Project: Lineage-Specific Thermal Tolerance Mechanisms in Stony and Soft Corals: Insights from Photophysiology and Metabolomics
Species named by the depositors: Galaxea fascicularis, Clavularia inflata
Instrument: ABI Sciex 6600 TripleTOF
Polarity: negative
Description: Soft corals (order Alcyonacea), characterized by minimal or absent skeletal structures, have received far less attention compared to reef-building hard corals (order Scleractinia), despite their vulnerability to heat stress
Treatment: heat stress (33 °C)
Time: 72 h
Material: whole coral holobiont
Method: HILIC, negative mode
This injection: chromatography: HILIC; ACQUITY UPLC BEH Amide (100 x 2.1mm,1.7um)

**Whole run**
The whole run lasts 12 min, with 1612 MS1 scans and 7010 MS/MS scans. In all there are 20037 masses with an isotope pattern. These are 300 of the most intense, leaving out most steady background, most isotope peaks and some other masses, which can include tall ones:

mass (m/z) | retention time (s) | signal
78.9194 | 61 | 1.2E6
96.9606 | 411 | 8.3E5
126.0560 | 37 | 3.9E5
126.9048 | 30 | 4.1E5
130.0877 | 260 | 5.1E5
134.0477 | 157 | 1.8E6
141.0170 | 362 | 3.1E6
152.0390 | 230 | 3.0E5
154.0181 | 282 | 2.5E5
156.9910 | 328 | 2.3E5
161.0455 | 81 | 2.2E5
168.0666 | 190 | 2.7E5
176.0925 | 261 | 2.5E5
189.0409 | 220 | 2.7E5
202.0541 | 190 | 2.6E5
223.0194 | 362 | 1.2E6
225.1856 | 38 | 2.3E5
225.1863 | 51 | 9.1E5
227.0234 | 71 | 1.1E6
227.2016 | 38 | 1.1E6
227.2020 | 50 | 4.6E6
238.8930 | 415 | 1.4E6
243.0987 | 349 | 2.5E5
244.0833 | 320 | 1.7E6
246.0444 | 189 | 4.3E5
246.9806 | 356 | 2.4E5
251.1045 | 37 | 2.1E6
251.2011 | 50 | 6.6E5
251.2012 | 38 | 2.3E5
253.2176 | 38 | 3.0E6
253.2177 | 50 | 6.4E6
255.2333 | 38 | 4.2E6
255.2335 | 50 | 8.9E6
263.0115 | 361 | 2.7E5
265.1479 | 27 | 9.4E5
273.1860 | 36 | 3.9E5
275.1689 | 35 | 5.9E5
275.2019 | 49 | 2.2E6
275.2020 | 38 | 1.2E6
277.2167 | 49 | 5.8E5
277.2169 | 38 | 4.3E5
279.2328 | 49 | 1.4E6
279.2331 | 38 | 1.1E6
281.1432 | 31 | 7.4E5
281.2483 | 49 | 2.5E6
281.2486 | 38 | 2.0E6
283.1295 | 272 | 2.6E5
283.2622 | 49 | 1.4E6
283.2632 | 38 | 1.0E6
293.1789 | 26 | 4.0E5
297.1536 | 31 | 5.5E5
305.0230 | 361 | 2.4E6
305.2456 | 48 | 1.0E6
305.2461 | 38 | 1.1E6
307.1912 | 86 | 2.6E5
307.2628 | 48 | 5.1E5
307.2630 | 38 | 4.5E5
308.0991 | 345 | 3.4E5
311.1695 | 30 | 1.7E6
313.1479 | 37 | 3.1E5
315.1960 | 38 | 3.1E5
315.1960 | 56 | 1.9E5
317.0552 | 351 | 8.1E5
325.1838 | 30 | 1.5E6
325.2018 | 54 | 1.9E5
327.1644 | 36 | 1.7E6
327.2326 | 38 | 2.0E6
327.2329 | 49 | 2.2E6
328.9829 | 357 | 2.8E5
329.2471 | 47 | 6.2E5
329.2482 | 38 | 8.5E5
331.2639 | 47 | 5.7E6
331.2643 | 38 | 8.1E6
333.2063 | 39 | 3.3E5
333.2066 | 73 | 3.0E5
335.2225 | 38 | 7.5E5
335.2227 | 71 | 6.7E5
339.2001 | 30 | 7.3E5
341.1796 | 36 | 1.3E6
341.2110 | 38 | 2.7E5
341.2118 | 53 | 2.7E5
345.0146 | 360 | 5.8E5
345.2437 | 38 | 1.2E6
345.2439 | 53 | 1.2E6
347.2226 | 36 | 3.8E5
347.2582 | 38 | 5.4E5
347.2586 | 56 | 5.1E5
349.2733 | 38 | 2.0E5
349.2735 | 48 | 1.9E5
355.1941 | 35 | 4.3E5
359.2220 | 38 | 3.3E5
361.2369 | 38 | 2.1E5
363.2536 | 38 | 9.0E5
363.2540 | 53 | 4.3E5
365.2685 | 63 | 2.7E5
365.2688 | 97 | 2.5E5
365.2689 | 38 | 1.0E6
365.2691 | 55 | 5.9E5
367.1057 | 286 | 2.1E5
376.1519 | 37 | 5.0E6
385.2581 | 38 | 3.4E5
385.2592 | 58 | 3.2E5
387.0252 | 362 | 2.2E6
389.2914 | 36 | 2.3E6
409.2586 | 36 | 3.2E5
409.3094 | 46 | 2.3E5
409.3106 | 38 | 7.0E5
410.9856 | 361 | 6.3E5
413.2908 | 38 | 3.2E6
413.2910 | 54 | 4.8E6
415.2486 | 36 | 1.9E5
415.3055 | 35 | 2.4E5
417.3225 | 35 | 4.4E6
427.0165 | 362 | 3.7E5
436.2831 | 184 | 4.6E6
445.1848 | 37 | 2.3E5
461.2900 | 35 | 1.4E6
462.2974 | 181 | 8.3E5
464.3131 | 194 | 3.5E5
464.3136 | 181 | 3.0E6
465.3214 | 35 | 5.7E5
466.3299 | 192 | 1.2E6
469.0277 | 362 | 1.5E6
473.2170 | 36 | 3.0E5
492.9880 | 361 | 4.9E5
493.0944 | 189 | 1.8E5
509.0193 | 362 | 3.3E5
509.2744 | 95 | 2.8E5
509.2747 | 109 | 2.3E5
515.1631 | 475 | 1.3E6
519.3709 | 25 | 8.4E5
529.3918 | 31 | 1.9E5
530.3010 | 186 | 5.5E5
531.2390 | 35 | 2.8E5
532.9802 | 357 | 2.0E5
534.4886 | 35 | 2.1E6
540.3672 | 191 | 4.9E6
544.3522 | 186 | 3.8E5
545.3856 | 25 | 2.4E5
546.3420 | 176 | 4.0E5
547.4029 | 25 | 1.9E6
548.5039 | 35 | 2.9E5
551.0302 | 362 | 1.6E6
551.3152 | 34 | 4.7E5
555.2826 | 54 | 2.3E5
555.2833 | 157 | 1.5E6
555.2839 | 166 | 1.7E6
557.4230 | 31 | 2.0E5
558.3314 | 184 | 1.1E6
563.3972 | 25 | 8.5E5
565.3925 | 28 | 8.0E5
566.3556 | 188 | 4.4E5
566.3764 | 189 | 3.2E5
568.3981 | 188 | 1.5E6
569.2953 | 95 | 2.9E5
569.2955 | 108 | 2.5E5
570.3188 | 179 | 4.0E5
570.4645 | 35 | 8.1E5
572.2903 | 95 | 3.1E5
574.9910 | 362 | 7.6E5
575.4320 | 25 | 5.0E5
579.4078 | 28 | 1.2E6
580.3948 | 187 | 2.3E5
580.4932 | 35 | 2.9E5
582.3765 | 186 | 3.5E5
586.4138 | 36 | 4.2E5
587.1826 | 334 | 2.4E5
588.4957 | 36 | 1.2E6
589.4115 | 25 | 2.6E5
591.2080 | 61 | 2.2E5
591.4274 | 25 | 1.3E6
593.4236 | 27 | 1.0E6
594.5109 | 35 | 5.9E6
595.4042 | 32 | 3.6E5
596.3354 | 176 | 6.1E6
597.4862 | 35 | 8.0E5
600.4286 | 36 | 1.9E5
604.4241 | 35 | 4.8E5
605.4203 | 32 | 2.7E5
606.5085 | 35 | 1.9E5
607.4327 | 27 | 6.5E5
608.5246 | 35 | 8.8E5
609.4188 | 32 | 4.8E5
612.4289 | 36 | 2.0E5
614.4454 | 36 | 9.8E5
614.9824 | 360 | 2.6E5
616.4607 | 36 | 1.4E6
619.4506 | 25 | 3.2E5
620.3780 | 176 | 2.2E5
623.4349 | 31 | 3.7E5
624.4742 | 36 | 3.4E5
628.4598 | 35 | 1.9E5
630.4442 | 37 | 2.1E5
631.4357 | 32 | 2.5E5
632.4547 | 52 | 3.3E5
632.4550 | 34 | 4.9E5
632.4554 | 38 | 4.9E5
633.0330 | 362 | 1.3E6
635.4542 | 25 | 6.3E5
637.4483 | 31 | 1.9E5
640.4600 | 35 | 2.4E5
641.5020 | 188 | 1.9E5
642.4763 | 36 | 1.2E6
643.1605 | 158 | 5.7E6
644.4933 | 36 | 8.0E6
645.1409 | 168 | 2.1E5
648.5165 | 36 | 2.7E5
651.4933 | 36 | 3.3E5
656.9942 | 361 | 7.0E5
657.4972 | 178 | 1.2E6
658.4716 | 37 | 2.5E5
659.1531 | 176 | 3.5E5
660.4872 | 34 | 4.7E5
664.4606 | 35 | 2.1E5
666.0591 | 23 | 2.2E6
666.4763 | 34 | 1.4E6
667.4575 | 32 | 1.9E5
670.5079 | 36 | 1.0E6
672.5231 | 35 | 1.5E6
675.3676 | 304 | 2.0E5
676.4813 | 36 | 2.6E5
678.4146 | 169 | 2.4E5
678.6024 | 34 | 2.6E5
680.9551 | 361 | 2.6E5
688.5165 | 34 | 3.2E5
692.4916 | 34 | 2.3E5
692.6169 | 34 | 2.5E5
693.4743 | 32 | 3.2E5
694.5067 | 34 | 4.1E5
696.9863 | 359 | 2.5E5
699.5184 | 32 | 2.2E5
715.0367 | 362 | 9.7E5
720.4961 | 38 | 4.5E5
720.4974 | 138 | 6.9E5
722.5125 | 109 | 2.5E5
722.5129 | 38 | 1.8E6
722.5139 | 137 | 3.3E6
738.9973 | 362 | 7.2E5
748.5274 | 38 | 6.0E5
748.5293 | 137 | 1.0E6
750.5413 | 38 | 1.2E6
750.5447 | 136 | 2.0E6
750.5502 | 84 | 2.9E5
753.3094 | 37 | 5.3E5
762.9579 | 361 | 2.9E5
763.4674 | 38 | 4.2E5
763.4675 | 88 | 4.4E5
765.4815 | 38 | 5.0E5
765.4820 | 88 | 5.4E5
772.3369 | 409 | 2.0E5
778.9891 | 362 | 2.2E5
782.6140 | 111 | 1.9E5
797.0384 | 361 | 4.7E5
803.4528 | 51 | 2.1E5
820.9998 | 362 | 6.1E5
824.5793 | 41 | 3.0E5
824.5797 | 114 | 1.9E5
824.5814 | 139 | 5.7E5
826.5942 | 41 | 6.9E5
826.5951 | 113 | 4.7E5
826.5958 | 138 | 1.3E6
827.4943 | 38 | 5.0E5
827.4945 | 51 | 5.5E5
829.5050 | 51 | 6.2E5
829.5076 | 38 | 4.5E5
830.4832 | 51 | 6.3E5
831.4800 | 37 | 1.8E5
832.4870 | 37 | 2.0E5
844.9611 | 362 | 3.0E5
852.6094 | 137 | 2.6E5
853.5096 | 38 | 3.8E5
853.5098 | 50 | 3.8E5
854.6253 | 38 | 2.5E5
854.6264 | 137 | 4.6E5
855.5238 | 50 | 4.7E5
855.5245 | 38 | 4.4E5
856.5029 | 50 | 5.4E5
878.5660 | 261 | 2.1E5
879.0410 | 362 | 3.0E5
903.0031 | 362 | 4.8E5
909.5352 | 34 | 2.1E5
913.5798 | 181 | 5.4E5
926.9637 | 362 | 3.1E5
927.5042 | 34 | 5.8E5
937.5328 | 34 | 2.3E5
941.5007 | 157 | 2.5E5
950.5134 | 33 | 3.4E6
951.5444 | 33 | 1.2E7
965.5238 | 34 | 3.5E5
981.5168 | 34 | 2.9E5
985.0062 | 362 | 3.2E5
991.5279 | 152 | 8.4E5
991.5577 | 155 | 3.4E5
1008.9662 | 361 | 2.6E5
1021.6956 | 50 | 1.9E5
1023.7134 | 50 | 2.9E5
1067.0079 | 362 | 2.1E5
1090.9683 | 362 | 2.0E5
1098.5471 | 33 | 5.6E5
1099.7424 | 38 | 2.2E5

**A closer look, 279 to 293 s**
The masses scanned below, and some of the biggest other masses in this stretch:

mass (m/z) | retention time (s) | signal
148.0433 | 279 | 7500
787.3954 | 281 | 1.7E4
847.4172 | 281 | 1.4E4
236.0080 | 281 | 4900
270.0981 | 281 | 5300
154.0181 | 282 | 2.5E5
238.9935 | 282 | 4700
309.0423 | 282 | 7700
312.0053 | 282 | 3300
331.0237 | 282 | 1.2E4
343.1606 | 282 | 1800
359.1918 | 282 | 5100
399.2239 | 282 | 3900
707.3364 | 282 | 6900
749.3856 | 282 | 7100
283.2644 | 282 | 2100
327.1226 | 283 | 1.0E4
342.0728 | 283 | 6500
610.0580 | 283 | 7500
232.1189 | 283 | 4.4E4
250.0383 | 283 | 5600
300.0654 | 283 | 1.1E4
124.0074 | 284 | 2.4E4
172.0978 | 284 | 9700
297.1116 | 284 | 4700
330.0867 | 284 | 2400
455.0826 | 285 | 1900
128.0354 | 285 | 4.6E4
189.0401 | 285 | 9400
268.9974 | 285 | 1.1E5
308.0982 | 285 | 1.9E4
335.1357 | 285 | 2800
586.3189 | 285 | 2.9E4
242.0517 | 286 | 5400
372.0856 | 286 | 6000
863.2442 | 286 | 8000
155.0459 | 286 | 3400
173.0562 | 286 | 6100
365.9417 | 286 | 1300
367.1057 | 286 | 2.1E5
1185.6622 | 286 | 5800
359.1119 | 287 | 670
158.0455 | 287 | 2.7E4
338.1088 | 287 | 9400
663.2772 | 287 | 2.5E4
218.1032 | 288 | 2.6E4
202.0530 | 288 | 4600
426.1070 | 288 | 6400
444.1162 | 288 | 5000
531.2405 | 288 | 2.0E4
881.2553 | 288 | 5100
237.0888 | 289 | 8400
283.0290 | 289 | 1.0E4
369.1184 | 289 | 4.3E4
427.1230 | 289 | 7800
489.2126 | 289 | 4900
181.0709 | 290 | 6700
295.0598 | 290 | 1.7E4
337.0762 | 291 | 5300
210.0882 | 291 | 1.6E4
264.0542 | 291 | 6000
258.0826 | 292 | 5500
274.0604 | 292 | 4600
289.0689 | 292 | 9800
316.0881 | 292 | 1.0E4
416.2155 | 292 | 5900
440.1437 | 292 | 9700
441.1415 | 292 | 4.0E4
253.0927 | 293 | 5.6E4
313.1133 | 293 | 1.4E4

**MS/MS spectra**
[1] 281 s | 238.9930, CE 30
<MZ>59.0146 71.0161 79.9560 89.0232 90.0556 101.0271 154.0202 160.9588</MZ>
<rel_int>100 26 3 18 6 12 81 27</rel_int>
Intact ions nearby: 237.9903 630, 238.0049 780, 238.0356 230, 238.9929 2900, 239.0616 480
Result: By mass alone: 59.0146 C2H3O2-.

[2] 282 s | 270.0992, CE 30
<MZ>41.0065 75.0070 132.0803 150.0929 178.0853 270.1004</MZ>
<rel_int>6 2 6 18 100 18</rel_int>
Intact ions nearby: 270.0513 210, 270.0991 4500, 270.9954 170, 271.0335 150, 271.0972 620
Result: Ion formula probably C12H16NO6-. This scan alone may not settle the call.

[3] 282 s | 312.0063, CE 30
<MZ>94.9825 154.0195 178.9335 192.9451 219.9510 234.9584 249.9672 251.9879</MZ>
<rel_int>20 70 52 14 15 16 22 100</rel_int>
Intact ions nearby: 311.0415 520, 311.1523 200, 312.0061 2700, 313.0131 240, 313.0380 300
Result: Reads as inorganic or metal-containing ion. This scan alone may not settle the call.

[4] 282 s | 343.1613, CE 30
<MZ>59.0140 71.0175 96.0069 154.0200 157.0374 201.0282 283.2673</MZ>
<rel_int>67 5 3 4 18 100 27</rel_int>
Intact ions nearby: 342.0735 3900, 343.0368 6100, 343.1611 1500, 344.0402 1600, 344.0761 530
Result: Likely Rhodotorulic acid, CC(=O)N(O)CCCC1N=C(O)C(CCCN(O)C(C)=O)N=C1O or a close isomer (C14H24N4O6, [M-H]-). The spectrum may be mixed.
Structure candidates for C14H24N4O6 [M-H]-, most likely first:
Rhodotorulic acid, CC(=O)N(O)CCCC1N=C(O)C(CCCN(O)C(C)=O)N=C1O 0.21
other 0.79

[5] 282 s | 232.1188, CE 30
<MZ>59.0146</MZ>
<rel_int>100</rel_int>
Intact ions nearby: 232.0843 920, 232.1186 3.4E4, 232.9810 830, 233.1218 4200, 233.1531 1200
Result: Ion C10H18NO5-, likely [M-H]- of C10H19NO5; structure open. This scan alone may not settle the call.

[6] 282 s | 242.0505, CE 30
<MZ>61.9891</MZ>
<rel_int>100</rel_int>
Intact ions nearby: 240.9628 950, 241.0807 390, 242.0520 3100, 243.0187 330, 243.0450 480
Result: Ion formula C6H12NO9-; adduct and structure open. This scan alone may not settle the call.

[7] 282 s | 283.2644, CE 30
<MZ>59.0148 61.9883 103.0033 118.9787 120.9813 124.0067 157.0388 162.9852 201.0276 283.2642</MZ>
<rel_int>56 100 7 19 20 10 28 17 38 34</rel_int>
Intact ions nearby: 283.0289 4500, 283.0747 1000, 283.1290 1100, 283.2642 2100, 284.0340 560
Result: Ion formula probably C18H35O2-. Some main peaks are unassigned, so the spectrum may be mixed. The spectrum may be mixed.

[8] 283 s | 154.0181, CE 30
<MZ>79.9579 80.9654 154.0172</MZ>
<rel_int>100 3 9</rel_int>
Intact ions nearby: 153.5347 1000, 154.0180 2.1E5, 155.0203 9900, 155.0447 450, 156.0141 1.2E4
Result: Ion C3H8NO4S-, likely [M-H]- of C3H9NO4S; structure open. Class: Organic sulfonic acids and derivatives.

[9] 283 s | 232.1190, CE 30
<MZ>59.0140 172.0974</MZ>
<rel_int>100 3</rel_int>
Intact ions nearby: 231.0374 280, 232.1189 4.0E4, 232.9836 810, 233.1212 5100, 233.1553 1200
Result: Ion C10H18NO5-, likely [M-H]- of C10H19NO5; structure open.

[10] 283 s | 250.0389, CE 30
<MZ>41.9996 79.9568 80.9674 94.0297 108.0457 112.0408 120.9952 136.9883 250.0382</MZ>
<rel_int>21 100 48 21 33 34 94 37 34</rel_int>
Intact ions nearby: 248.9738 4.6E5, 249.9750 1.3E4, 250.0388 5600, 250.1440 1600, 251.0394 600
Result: Fragment formulas: 112.0408 C5H6NO2-, 108.0457 C6H6NO-, 41.9996 CNO-. Ion formula probably C8H12NO6S-. The spectrum may be mixed.

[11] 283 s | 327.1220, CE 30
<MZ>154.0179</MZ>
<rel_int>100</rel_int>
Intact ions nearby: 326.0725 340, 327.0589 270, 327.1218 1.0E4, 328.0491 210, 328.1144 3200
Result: Ion formula probably C11H23N2O7S-. This ion alone may not settle the call.

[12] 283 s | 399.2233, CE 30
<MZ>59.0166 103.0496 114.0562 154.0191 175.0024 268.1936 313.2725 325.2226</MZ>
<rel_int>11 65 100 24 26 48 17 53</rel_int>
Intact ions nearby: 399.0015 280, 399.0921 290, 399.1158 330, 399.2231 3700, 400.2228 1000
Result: Neutral losses: C2H2O3 to 325.2226. By mass alone: 114.0562 C5H8NO2-.

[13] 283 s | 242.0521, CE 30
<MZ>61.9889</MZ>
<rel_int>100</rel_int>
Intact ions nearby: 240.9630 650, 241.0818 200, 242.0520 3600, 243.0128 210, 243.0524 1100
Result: Neutral losses: C6H12O6 to 61.9889. Ion formula C6H12NO9-; adduct and structure open. This scan alone may not settle the call.

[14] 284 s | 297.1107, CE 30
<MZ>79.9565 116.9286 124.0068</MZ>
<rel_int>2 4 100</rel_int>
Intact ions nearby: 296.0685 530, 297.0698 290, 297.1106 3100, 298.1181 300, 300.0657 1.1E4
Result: Ion formula probably C10H21N2O6S-.

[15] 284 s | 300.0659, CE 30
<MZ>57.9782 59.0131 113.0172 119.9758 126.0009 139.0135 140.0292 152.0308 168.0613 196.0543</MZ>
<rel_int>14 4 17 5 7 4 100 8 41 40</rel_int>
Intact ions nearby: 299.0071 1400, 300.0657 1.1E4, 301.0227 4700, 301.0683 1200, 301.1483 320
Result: Ranked ion formulas (unconfirmed): C11H14N3O5S- 0.76. The first would be C11H15N3O5S as [M-H]-.

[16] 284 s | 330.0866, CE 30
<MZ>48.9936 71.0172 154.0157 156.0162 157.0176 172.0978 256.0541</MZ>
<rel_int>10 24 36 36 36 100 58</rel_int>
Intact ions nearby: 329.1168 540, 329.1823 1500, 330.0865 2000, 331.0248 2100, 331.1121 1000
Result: By mass alone: 154.0157 C6H4NO4-.

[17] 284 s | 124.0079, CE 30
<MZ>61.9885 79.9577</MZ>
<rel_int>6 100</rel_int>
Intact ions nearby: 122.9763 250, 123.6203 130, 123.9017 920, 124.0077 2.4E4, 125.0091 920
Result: C2H7NO3S, seen as [M-H]-; assigned to Taurine, NCCS(=O)(=O)O.
Structure candidates for C2H7NO3S [M-H]-, most likely first:
Taurine, NCCS(=O)(=O)O 0.93
dimethylsulfamic acid, CN(C)S(=O)(=O)O 0.04
other 0.03

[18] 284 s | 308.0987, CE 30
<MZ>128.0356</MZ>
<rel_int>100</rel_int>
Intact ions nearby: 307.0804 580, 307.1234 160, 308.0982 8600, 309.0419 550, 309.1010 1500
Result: Neutral losses: C6H12O6 to 128.0356. Tentatively NC(CCC(=O)OC1OC(CO)C(O)C(O)C1O)C(=O)O or a related isomer (C11H19NO9, [M-H]-). This scan alone may not settle the call.
Structure candidates for C11H19NO9 [M-H]-, most likely first:
NC(CCC(=O)OC1OC(CO)C(O)C(O)C1O)C(=O)O 0.30
other 0.70

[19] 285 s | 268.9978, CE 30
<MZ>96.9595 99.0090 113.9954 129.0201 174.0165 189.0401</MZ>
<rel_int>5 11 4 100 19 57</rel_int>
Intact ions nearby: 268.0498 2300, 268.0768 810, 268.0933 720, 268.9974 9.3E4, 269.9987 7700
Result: Fragment formulas: 189.0401 C7H9O6-, 129.0201 C5H5O4-. Ion C7H9O9S-, likely [M-H]- of C7H10O9S; structure open.
Structure candidates for C7H10O9S [M-H]-, most likely first:
COC1=C(OS(=O)(=O)O)C(=O)OC1C(O)CO (in silico) 0.13
COC1=C(OS(=O)(=O)O)C(C(O)CO)OC1=O (in silico) 0.08
other 0.79

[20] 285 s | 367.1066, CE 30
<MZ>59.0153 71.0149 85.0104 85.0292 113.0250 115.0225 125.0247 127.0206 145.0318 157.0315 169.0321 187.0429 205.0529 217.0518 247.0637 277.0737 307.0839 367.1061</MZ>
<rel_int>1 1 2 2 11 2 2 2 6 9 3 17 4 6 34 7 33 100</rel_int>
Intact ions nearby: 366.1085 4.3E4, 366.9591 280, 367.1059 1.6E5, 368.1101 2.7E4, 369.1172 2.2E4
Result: Neutral losses: C6H10O5 to 205.0529, C6H12O6 to 187.0429. By mass alone: 113.0250 C5H5O3-, 85.0292 C4H5O2-. Commonly read as 113.0250 (hexuronic acid or hexose fragment), though other structures fit.

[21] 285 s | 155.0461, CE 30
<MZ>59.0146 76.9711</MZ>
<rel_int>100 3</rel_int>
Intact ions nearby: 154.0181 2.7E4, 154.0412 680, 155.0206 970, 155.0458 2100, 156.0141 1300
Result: Ion formula C6H7N2O3-; adduct and structure open. This ion alone may not settle the call.

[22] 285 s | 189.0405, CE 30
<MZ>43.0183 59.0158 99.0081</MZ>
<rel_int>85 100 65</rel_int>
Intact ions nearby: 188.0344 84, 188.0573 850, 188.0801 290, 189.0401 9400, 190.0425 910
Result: Comes out with scan 19, which has this ion among its fragments, so it may be a piece formed before the scan. Without that clue: Peaks explained: 99.0081 C4H3O3-, 43.0183 C2H3O-. Ion formula C7H9O6-; adduct and structure open.

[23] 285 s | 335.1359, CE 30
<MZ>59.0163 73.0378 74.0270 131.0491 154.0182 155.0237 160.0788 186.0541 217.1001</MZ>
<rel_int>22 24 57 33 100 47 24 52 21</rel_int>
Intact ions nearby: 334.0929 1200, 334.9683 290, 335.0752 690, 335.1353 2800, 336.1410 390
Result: Ion formula probably C15H19N4O5-.

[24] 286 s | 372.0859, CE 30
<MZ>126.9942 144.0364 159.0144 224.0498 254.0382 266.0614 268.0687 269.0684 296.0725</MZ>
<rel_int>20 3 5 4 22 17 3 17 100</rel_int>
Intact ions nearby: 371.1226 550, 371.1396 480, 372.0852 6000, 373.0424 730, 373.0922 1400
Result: Ranked ion formulas (unconfirmed): C14H18N3O7S- 0.61. The first would be C14H19N3O7S as [M-H]-.

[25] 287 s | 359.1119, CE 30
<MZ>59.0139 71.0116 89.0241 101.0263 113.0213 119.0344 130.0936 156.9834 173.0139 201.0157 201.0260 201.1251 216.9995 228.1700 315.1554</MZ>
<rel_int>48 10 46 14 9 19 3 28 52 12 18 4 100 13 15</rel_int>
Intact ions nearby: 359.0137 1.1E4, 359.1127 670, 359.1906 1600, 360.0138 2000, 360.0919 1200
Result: By mass alone: 89.0241 C3H5O3-, 59.0139 C2H3O2-. Commonly read as 89.0241 (lactate), though other structures fit. The spectrum may be mixed.

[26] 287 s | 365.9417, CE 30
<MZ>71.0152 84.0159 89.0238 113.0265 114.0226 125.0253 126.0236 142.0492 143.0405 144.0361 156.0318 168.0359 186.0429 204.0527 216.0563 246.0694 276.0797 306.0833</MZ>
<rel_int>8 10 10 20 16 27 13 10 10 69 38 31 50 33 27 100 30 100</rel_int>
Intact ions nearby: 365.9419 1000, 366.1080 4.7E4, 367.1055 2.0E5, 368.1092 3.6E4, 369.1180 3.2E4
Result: By mass alone: 125.0253 C6H5O3-, 89.0238 C3H5O3-. The spectrum may be mixed.

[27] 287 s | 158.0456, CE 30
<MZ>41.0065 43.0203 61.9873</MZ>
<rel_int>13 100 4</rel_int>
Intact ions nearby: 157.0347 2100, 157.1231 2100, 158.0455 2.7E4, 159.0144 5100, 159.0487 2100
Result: Ion formula probably C6H8NO4-. This scan alone may not settle the call.

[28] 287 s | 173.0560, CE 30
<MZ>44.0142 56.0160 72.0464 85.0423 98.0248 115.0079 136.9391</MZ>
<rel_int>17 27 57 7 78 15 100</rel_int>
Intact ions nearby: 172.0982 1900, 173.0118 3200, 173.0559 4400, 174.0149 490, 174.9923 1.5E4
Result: Neutral losses: C2H5NO2 to 98.0248, C5H7NO3 to 44.0142. By mass alone: 98.0248 C4H4NO2-, 72.0464 C3H6NO-.

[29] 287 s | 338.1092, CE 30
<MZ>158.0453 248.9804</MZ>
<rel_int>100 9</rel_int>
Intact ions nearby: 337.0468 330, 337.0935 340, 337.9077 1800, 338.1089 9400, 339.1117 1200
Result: Neutral losses: C6H12O6 to 158.0453. Ranked ion formulas (unconfirmed): C12H20NO10- 0.77. The first would be C12H21NO10 as [M-H]-.

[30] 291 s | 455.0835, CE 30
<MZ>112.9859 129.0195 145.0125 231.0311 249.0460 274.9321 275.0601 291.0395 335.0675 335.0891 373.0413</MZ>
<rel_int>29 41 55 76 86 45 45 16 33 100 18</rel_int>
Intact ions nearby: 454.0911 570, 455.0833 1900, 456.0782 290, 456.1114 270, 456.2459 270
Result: Ion formula probably C18H14F7N2O4-. This ion alone may not settle the call.

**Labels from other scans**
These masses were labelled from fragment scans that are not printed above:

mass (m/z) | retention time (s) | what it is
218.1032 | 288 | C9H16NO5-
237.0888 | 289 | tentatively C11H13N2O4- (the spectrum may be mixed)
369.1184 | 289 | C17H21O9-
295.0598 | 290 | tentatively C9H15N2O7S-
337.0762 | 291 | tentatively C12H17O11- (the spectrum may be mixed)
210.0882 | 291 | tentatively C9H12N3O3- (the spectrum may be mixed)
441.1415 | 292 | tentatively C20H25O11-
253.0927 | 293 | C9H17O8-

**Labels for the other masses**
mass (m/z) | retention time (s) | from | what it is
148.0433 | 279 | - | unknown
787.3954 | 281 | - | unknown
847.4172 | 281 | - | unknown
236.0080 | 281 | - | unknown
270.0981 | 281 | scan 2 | tentatively C12H16NO6-
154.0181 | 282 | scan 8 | probably C3H9NO4S [M-H]-
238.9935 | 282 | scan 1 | unknown
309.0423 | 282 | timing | probably [2M-H]- of the molecule that gives 154.0181 (C3H9NO4S)
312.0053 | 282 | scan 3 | probably an inorganic or metal-containing ion
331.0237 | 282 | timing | probably [2M+Na-2H]- of the molecule that gives 154.0181 (C3H9NO4S)
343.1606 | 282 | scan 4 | likely Rhodotorulic acid or an isomer, C14H24N4O6 [M-H]- (the spectrum may be mixed)
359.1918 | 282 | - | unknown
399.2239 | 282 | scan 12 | unknown
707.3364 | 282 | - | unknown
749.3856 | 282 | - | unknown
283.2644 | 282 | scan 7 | tentatively C18H35O2- (the spectrum may be mixed)
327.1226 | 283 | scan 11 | tentatively C11H23N2O7S-
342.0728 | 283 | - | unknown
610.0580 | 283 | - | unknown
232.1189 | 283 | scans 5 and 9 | probably C10H19NO5 [M-H]-
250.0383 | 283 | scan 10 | tentatively C8H12NO6S- (the spectrum may be mixed)
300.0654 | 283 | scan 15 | unknown
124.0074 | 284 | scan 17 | Taurine, C2H7NO3S [M-H]-
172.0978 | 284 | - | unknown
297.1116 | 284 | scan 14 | tentatively C10H21N2O6S-
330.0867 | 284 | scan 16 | unknown
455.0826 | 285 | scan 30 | tentatively C18H14F7N2O4-
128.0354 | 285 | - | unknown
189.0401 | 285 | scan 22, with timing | C7H9O6-, probably an in-source fragment of the molecule that gives 268.9974 (C7H10O9S)
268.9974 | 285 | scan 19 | probably C7H10O9S [M-H]-
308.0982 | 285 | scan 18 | tentatively NC(CCC(=O)OC1OC(CO)C(O)C(O)C1O)C(=O)O or an isomer, C11H19NO9 [M-H]-
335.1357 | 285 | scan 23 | tentatively C15H19N4O5-
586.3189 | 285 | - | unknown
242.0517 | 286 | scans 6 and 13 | probably C6H12NO9-
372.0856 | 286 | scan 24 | unknown
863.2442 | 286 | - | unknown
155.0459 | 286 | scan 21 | probably C6H7N2O3-
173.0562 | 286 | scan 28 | unknown
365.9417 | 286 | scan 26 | unknown
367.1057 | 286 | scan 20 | unknown
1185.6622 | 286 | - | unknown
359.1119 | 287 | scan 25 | unknown
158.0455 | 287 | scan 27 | tentatively C6H8NO4-
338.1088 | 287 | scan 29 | unknown
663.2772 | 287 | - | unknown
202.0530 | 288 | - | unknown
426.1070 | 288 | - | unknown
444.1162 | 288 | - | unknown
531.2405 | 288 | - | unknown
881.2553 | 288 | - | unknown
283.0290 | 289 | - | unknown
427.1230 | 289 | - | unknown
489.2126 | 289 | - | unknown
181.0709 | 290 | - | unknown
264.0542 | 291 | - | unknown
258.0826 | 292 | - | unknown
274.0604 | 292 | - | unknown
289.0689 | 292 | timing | probably [M+Cl]- of the molecule that gives 253.0927 (C9H18O8)
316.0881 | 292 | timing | probably [M+NO3]- of the molecule that gives 253.0927 (C9H18O8)
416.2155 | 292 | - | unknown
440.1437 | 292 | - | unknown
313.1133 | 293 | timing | probably [M+CH3COO]- of the molecule that gives 253.0927 (C9H18O8)

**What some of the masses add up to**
- At 282 s, 3 masses probably come from one molecule, C3H9NO4S: 154.0181 [M-H]-, 309.0423 [2M-H]- and 331.0237 [2M+Na-2H]-.
- At 285 s, 2 masses probably come from one molecule, C7H10O9S: 268.9974 [M-H]- and 189.0401 fragment.
- At 293 s, 4 masses probably come from one molecule, C9H18O8: 253.0927 [M-H]-, 313.1133 [M+CH3COO]-, 289.0689 [M+Cl]- and 316.0881 [M+NO3]-.